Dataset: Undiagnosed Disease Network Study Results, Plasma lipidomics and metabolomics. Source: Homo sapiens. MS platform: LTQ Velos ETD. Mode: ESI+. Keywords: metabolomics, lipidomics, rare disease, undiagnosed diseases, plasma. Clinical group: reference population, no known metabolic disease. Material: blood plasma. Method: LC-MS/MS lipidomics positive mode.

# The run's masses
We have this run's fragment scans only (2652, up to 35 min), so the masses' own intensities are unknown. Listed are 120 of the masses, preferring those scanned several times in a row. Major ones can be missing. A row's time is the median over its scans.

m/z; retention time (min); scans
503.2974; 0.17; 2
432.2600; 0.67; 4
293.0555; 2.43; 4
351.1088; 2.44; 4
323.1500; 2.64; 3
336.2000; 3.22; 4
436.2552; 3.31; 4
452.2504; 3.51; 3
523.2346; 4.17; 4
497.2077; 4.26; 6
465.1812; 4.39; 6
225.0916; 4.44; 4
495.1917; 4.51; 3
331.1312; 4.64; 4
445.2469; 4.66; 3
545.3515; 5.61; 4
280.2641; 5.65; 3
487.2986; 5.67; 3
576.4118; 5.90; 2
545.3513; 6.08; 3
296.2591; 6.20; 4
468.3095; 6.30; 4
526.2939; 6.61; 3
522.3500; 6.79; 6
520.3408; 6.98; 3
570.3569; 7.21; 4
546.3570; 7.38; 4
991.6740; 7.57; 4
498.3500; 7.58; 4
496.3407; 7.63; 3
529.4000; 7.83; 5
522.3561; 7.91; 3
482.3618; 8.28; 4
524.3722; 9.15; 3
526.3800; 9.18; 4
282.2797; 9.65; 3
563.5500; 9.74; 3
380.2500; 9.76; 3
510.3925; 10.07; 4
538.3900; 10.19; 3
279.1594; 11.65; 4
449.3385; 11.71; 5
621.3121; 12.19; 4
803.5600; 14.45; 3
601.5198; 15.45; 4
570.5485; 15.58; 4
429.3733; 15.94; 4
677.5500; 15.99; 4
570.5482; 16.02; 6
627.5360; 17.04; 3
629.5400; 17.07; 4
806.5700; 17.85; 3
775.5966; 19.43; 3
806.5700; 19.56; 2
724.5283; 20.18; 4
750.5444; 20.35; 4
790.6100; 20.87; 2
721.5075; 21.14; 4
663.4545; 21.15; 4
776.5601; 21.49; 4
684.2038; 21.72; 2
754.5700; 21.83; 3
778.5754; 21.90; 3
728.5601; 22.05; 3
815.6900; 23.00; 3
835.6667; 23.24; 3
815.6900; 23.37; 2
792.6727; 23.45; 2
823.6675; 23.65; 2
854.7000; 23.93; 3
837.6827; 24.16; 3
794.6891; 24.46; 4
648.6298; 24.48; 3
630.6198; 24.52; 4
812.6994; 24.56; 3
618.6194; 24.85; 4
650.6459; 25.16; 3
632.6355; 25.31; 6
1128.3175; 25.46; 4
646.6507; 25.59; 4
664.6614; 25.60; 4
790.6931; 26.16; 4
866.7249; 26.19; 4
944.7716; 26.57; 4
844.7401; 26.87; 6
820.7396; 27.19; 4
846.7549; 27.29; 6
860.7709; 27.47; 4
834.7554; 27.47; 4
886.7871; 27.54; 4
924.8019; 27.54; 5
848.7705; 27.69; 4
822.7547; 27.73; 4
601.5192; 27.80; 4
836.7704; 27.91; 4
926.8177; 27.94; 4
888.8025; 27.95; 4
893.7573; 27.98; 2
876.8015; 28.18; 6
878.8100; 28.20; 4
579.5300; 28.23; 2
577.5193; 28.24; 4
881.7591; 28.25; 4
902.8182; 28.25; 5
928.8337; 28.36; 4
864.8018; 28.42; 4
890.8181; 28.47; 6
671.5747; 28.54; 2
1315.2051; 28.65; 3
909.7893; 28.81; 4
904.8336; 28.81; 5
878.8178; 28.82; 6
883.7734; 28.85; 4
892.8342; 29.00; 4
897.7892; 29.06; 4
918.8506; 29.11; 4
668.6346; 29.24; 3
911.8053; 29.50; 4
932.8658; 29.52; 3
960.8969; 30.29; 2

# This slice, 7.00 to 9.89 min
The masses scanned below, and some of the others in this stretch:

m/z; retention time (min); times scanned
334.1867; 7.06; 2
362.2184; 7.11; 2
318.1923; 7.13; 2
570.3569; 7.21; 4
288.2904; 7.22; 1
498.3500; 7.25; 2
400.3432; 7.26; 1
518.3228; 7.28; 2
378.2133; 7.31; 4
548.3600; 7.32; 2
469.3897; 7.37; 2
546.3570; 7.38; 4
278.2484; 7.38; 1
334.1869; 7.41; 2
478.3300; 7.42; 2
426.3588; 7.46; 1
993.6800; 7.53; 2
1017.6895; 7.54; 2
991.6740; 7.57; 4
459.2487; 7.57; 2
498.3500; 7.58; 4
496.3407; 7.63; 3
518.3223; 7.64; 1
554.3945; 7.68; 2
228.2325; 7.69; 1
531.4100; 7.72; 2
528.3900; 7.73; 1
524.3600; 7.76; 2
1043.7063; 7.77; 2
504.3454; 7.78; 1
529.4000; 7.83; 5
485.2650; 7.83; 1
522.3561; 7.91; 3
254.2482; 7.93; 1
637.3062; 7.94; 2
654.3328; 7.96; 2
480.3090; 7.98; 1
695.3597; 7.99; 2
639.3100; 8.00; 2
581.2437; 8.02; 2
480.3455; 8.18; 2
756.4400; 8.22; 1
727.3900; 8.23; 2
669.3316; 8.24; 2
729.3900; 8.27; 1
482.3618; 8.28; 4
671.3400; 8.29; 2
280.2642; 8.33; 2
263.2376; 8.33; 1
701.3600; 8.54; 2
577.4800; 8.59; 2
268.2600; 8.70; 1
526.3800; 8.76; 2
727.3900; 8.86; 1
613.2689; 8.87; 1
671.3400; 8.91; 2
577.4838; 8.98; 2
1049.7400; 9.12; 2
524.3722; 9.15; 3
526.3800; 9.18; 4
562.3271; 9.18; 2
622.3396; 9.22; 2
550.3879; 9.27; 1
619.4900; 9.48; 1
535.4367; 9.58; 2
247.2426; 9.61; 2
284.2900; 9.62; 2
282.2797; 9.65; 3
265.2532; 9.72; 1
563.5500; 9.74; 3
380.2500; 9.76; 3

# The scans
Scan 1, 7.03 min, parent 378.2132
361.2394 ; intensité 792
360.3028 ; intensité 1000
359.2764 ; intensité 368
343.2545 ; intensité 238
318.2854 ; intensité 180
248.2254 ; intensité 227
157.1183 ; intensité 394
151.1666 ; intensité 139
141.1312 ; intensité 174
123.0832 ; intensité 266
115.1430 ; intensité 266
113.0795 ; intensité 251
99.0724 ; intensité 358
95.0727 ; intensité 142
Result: Ion formula probably C17H32NO8+. This scan alone may not settle the call. Much of the strong signal is not assigned to this ion.

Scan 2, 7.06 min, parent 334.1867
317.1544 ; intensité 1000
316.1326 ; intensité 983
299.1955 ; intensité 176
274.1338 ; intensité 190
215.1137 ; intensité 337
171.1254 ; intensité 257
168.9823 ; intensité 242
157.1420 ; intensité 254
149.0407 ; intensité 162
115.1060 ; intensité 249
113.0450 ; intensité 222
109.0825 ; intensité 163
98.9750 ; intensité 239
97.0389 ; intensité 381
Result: Ion formula C15H28NO7+; adduct and structure open. This scan alone may not settle the call.

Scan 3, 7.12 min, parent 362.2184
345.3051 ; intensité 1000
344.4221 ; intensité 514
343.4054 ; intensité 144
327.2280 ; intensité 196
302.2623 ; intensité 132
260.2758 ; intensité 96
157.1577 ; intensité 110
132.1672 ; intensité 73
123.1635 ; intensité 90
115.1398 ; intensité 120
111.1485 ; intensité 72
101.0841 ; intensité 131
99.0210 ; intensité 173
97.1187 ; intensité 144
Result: Ion formula C17H32NO7+; adduct and structure open. This scan alone may not settle the call. Much of the strong signal is not assigned to this ion.

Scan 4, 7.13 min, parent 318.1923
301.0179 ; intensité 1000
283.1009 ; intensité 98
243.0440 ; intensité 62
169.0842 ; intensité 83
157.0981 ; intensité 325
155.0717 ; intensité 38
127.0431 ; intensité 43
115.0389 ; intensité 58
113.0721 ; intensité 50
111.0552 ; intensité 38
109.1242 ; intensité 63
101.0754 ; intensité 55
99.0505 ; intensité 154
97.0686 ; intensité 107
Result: Ion formula C15H28NO6+; adduct and structure open. This scan alone may not settle the call. Much of the strong signal is not assigned to this ion.

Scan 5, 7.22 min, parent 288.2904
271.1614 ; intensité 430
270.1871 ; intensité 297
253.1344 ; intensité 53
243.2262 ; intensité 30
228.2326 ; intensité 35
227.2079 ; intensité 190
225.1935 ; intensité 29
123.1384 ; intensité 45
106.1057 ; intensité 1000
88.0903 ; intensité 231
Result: Ion formula probably C17H38NO2+.

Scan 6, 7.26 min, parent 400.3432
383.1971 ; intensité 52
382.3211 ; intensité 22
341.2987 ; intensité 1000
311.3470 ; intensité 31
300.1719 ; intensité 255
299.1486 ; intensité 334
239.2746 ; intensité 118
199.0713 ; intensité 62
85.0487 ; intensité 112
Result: Ion formula probably C23H46NO4+. Much of the strong signal is not assigned to this ion.

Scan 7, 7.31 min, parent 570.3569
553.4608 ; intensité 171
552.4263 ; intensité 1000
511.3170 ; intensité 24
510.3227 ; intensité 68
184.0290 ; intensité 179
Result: Ion formula C30H53NO7P+; adduct and structure open. This scan alone may not settle the call. Much of the strong signal is not assigned to this ion.

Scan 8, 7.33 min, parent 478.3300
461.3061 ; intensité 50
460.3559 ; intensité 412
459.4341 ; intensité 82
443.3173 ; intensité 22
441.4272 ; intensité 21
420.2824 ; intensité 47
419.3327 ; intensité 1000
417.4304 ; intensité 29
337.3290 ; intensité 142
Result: Ion formula C24H49NO6P+; adduct and structure open. This scan alone may not settle the call.

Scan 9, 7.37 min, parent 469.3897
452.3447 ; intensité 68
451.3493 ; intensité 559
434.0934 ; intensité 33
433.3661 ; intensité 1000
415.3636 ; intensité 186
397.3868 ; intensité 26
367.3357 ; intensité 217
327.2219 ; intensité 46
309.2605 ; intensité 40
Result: Ion formula probably C28H53O5+. This scan alone may not settle the call.

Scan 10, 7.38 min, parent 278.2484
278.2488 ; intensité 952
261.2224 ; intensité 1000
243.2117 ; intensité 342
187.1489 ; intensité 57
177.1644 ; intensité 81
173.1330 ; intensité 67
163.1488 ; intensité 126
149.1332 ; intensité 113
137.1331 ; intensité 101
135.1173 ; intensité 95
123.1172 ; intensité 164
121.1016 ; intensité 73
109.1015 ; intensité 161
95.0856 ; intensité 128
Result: Ion formula C18H32NO+; adduct and structure open.
Peaks: 95.0856 C7H11+; 109.1015 C8H13+; 121.1016 C9H13+; 123.1172 C9H15+; 135.1173 C10H15+; 137.1331 C10H17+; 149.1332 C11H17+; 163.1488 C12H19+; 177.1644 C13H21+; 243.2117 C18H27+; 261.2224 C18H29O+; 278.2488 C18H32NO+ precursor

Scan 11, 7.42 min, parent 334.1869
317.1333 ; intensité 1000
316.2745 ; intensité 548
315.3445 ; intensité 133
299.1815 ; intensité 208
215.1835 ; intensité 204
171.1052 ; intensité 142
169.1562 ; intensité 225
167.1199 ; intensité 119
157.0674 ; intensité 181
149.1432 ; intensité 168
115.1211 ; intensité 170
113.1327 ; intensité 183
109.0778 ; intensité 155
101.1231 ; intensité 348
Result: Ion formula C15H28NO7+; adduct and structure open. This scan alone may not settle the call.

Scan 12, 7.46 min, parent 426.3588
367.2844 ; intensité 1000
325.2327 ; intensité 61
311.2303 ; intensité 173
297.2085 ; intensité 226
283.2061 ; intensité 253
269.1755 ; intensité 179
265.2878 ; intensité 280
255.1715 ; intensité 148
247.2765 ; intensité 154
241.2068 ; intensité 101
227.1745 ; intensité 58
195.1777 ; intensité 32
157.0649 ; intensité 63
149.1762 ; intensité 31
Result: Ion formula probably C25H48NO4+.

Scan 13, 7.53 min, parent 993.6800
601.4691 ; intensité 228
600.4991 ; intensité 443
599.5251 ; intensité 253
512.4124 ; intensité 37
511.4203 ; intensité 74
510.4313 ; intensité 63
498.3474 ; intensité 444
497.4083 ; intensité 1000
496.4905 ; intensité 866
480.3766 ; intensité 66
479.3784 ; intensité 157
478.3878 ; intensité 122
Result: Ion formula probably C48H101N2O14P2+. The selected precursor is its M+2 isotope peak.

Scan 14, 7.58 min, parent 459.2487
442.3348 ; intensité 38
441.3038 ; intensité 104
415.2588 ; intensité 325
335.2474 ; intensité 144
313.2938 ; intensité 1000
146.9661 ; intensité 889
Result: Ion formula probably C21H41NaO7P+. This scan alone may not settle the call.

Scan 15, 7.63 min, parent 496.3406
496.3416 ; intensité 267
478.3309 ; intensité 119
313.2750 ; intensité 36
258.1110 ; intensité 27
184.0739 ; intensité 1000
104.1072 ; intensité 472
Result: [M+H]+ of LPC 16:0, C24H50NO7P (rule-based lipid annotation).
Peaks: 104.1072 C5H14NO+; 184.0739 C5H15NO4P+; 478.3309 C24H49NO6P+; 496.3416 C24H51NO7P+ precursor

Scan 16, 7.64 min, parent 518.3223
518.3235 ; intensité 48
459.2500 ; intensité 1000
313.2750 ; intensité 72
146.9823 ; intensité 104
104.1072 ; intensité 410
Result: Appears at about the same time as scan 15, and the two masses fit one molecule, C24H50NO7P, as [M+H]+ there and [M+Na]+ here. Likely the lipid LPC 16:0 (C24H50NO7P, [M+Na]+).
Peaks: 104.1072 C5H14NO+; 146.9823 C2H5NaO4P+; 313.2750 C19H37O3+; 459.2500 C21H41NaO7P+; 518.3235 C24H50NNaO7P+ precursor

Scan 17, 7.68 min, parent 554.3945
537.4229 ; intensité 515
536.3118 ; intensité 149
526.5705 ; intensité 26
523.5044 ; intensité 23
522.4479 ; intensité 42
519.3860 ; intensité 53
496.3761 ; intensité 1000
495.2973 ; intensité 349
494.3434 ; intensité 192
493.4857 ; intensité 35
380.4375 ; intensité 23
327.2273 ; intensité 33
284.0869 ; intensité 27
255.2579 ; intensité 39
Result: Ion formula probably C26H57N3O7P+. This scan alone may not settle the call.

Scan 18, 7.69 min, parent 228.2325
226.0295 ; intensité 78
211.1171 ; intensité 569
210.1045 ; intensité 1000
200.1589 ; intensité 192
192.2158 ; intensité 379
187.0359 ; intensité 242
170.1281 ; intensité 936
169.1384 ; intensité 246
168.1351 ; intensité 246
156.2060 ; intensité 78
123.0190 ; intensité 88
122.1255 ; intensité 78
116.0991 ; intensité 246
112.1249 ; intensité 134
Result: Ion formula probably C14H30NO+. This scan alone may not settle the call. Much of the strong signal is not assigned to this ion.

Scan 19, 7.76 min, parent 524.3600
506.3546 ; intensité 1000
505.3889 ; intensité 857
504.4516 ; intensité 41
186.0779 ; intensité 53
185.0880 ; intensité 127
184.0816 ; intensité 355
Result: Ion formula probably C26H53NO7P+. The selected precursor is its M+2 isotope peak.

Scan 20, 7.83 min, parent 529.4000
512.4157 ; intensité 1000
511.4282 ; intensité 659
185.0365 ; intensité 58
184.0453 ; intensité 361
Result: Ion formula probably C32H53N2O4+. This scan alone may not settle the call. Much of the strong signal is not assigned to this ion.

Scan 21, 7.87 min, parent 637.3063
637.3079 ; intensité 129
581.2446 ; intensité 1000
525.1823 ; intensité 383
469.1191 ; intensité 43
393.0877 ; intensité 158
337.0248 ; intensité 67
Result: Ion formula probably C33H51O8P2+. Another ion of the same compound would help confirm this.
Peaks: 337.0248 C11H15O8P2+; 393.0877 C15H23O8P2+; 469.1191 C21H27O8P2+; 525.1823 C25H35O8P2+; 581.2446 C29H43O8P2+; 637.3079 C33H51O8P2+ precursor

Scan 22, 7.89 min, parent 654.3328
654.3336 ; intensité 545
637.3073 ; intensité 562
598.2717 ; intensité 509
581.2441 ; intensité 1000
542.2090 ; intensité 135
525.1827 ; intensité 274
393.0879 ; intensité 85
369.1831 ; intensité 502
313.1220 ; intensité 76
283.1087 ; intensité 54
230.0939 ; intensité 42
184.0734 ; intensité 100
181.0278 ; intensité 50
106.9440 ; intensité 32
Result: Ion formula probably C33H54NO8P2+. This scan alone may not settle the call.
Peaks: 184.0734 C5H15NO4P+; 230.0939 C10H17NO3P+; 369.1831 C19H30O5P+; 393.0879 C15H23O8P2+; 525.1827 C25H35O8P2+; 542.2090 C25H38NO8P2+; 581.2441 C29H43O8P2+; 598.2717 C29H46NO8P2+; 637.3073 C33H51O8P2+; 654.3336 C33H54NO8P2+ precursor

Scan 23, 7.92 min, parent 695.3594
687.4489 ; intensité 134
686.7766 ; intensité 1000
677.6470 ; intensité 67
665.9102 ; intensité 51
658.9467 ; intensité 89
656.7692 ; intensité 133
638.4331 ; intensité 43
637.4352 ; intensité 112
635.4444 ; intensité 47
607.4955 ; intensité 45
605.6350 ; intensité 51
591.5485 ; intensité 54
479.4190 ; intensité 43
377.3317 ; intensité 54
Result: Ion formula probably C35H57N2O8P2+. Another ion of the same compound would help confirm this. Much of the strong signal is not assigned to this ion.

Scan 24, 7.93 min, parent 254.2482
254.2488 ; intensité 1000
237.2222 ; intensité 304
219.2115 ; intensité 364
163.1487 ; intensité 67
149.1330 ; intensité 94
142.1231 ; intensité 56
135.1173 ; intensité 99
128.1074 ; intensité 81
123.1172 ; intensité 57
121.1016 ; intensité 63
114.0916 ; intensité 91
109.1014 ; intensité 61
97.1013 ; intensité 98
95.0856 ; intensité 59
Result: Likely formula C16H31NO ([M+H]+, ion C16H32NO+). Likely class: Fatty Acyls.
Peaks: 95.0856 C7H11+; 97.1013 C7H13+; 109.1014 C8H13+; 114.0916 C6H12NO+; 121.1016 C9H13+; 123.1172 C9H15+; 128.1074 C7H14NO+; 135.1173 C10H15+; 142.1231 C8H16NO+; 219.2115 C16H27+; 237.2222 C16H29O+; 254.2488 C16H32NO+ precursor

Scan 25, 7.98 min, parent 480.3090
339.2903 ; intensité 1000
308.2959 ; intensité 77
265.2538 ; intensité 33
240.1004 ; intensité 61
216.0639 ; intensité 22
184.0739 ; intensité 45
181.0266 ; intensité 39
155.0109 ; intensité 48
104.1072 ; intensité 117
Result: LPE 18:1, C23H46NO7P, [M+H]+; lysophosphatidylethanolamine by its class-specific fragments.
Peaks: 155.0109 C3H8O5P+; 240.1004 C8H19NO5P+; 308.2959 C20H38NO+; 339.2903 C21H39O3+

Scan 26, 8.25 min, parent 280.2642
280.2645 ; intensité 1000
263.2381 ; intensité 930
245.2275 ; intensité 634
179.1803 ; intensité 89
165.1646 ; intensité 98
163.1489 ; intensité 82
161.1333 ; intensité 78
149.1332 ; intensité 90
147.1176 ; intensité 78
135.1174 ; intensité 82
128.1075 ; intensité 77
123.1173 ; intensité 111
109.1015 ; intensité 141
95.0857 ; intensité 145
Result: Ion formula C18H34NO+; adduct and structure open.
Peaks: 95.0857 C7H11+; 109.1015 C8H13+; 123.1173 C9H15+; 128.1075 C7H14NO+; 135.1174 C10H15+; 147.1176 C11H15+; 149.1332 C11H17+; 163.1489 C12H19+; 165.1646 C12H21+; 179.1803 C13H23+; 245.2275 C18H29+; 263.2381 C18H31O+; 280.2645 C18H34NO+ precursor

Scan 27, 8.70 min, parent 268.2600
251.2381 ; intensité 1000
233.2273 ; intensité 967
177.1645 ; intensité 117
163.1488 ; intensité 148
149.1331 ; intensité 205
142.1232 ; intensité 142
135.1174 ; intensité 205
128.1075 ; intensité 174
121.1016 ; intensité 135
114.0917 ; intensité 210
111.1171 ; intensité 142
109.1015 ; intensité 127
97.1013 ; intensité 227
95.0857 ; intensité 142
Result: No annotation.

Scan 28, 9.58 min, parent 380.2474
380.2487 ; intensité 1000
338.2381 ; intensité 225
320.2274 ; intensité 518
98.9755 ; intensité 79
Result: Losses from the precursor: C2H2O to 338.2381, C2H4O2 to 320.2274. Ranked ion formulas (unconfirmed): C18H38NO5S+, score 0.43.

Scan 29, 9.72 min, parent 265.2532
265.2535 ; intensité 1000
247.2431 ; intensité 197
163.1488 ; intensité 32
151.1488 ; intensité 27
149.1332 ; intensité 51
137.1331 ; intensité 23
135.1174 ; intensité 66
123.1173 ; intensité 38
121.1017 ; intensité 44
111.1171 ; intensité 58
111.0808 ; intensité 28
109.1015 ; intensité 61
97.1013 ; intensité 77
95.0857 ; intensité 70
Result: Ion formula C18H33O+; adduct and structure open. Likely class: Fatty Acyls.
Peaks: 95.0857 C7H11+; 97.1013 C7H13+; 109.1015 C8H13+; 111.0808 C7H11O+; 111.1171 C8H15+; 121.1017 C9H13+; 123.1173 C9H15+; 135.1174 C10H15+; 137.1331 C10H17+; 149.1332 C11H17+; 151.1488 C11H19+; 163.1488 C12H19+; 247.2431 C18H31+; 265.2535 C18H33O+ precursor

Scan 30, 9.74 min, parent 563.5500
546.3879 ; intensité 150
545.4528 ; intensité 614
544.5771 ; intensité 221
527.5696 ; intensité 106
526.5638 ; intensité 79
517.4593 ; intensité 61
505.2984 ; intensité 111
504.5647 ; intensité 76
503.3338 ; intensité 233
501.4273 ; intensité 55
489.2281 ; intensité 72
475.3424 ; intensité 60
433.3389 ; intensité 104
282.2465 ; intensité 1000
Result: Ion formula probably C36H71N2O2+. This scan alone may not settle the call. Much of the strong signal is not assigned to this ion.

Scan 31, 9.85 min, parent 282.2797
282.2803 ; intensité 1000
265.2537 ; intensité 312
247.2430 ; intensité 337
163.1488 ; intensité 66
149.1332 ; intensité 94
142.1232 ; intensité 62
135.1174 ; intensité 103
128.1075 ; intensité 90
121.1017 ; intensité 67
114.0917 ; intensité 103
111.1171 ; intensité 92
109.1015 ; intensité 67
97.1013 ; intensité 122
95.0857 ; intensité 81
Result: A weak lead: FA 18:1 amide, C18H35NO, [M+H]+.
Peaks: 95.0857 C7H11+; 97.1013 C7H13+; 109.1015 C8H13+; 111.1171 C8H15+; 114.0917 C6H12NO+; 121.1017 C9H13+; 128.1075 C7H14NO+; 135.1174 C10H15+; 142.1232 C8H16NO+; 149.1332 C11H17+; 247.2430 C18H31+; 265.2537 C18H33O+; 282.2803 C18H36NO+ precursor

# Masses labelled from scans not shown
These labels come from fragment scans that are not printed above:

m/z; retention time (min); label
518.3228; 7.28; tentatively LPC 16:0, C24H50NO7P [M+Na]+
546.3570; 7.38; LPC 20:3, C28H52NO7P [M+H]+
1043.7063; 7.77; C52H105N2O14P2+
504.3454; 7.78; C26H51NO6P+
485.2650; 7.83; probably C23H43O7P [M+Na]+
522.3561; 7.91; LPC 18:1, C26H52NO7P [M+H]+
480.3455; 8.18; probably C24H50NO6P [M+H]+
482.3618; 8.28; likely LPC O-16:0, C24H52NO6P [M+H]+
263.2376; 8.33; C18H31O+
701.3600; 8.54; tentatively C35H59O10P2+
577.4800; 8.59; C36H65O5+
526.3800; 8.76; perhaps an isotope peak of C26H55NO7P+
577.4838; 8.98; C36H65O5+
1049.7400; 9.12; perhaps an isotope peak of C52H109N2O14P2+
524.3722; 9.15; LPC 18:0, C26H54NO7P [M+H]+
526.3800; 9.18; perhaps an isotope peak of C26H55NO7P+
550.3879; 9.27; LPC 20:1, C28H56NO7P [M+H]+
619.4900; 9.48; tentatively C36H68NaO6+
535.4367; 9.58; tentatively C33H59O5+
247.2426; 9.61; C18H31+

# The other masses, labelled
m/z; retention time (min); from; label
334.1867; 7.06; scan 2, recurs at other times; probably C15H28NO7+ (perhaps background, or a peak's tail)
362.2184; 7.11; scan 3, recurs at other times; probably C17H32NO7+ (the spectrum may be mixed) (perhaps background, or a peak's tail)
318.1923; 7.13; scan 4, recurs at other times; probably C15H28NO6+ (the spectrum may be mixed) (perhaps background, or a peak's tail)
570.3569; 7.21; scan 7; probably C30H53NO7P+ (the spectrum may be mixed)
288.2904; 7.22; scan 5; tentatively C17H38NO2+
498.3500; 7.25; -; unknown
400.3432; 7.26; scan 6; tentatively C23H46NO4+ (the spectrum may be mixed)
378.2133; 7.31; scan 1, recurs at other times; tentatively C17H32NO8+ (the spectrum may be mixed) (perhaps background, or a peak's tail)
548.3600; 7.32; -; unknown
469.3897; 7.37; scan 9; tentatively C28H53O5+
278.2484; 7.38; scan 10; C18H32NO+
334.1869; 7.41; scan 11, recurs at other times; probably C15H28NO7+ (perhaps background, or a peak's tail)
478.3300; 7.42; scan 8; probably C24H49NO6P+
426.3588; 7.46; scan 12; tentatively C25H48NO4+
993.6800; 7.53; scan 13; perhaps an isotope peak of C48H101N2O14P2+
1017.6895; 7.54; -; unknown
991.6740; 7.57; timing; probably [2M+H]+ of the molecule that gives 496.3407 (LPC 16:0)
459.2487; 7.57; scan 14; tentatively C21H41NaO7P+
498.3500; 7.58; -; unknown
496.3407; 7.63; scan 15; LPC 16:0, C24H50NO7P [M+H]+
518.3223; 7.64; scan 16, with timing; probably [M+Na]+ of the molecule that gives 496.3407 (LPC 16:0)
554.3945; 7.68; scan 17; tentatively C26H57N3O7P+
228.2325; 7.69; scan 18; tentatively C14H30NO+ (the spectrum may be mixed)
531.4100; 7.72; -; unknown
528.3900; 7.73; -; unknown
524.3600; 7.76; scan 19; perhaps an isotope peak of C26H53NO7P+
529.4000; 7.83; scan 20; tentatively C32H53N2O4+ (the spectrum may be mixed)
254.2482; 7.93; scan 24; probably C16H31NO [M+H]+
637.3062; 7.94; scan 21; tentatively C33H51O8P2+
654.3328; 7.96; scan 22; tentatively C33H54NO8P2+
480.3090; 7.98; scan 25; LPE 18:1, C23H46NO7P [M+H]+
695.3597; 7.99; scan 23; tentatively C35H57N2O8P2+ (the spectrum may be mixed)
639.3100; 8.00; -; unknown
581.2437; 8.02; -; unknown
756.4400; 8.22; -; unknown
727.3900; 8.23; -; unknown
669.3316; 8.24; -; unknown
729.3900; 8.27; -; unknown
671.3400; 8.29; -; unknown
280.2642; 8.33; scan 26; C18H34NO+
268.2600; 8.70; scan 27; unknown
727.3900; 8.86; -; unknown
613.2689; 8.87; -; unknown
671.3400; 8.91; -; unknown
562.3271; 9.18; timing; probably [M+K]+ of the molecule that gives 524.3722 (LPC 18:0)
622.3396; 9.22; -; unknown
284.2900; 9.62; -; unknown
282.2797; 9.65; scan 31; tentatively FA 18:1 amide, C18H35NO [M+H]+, usually a lab contaminant
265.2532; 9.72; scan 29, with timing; probably [M+H-NH3]+ of the molecule that gives 282.2797 (tentatively FA 18:1 amide), usually a lab contaminant
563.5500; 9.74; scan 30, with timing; probably [2M+H]+ of the molecule that gives 282.2797 (tentatively FA 18:1 amide), usually a lab contaminant
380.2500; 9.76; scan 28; unknown

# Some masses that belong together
- At 7.63 min, 3 masses probably come from one molecule, LPC 16:0 (C24H50NO7P): 496.3407 [M+H]+, 518.3223 [M+Na]+ and 991.6740 [2M+H]+.
- At 9.15 min, 2 masses probably come from one molecule, LPC 18:0 (C26H54NO7P): 524.3722 [M+H]+ and 562.3271 [M+K]+.
- At 9.65 min, 3 masses probably come from one molecule, tentatively FA 18:1 amide (C18H35NO), usually a lab contaminant: 282.2797 [M+H]+, 563.5500 [2M+H]+ and 265.2532 [M+H-NH3]+.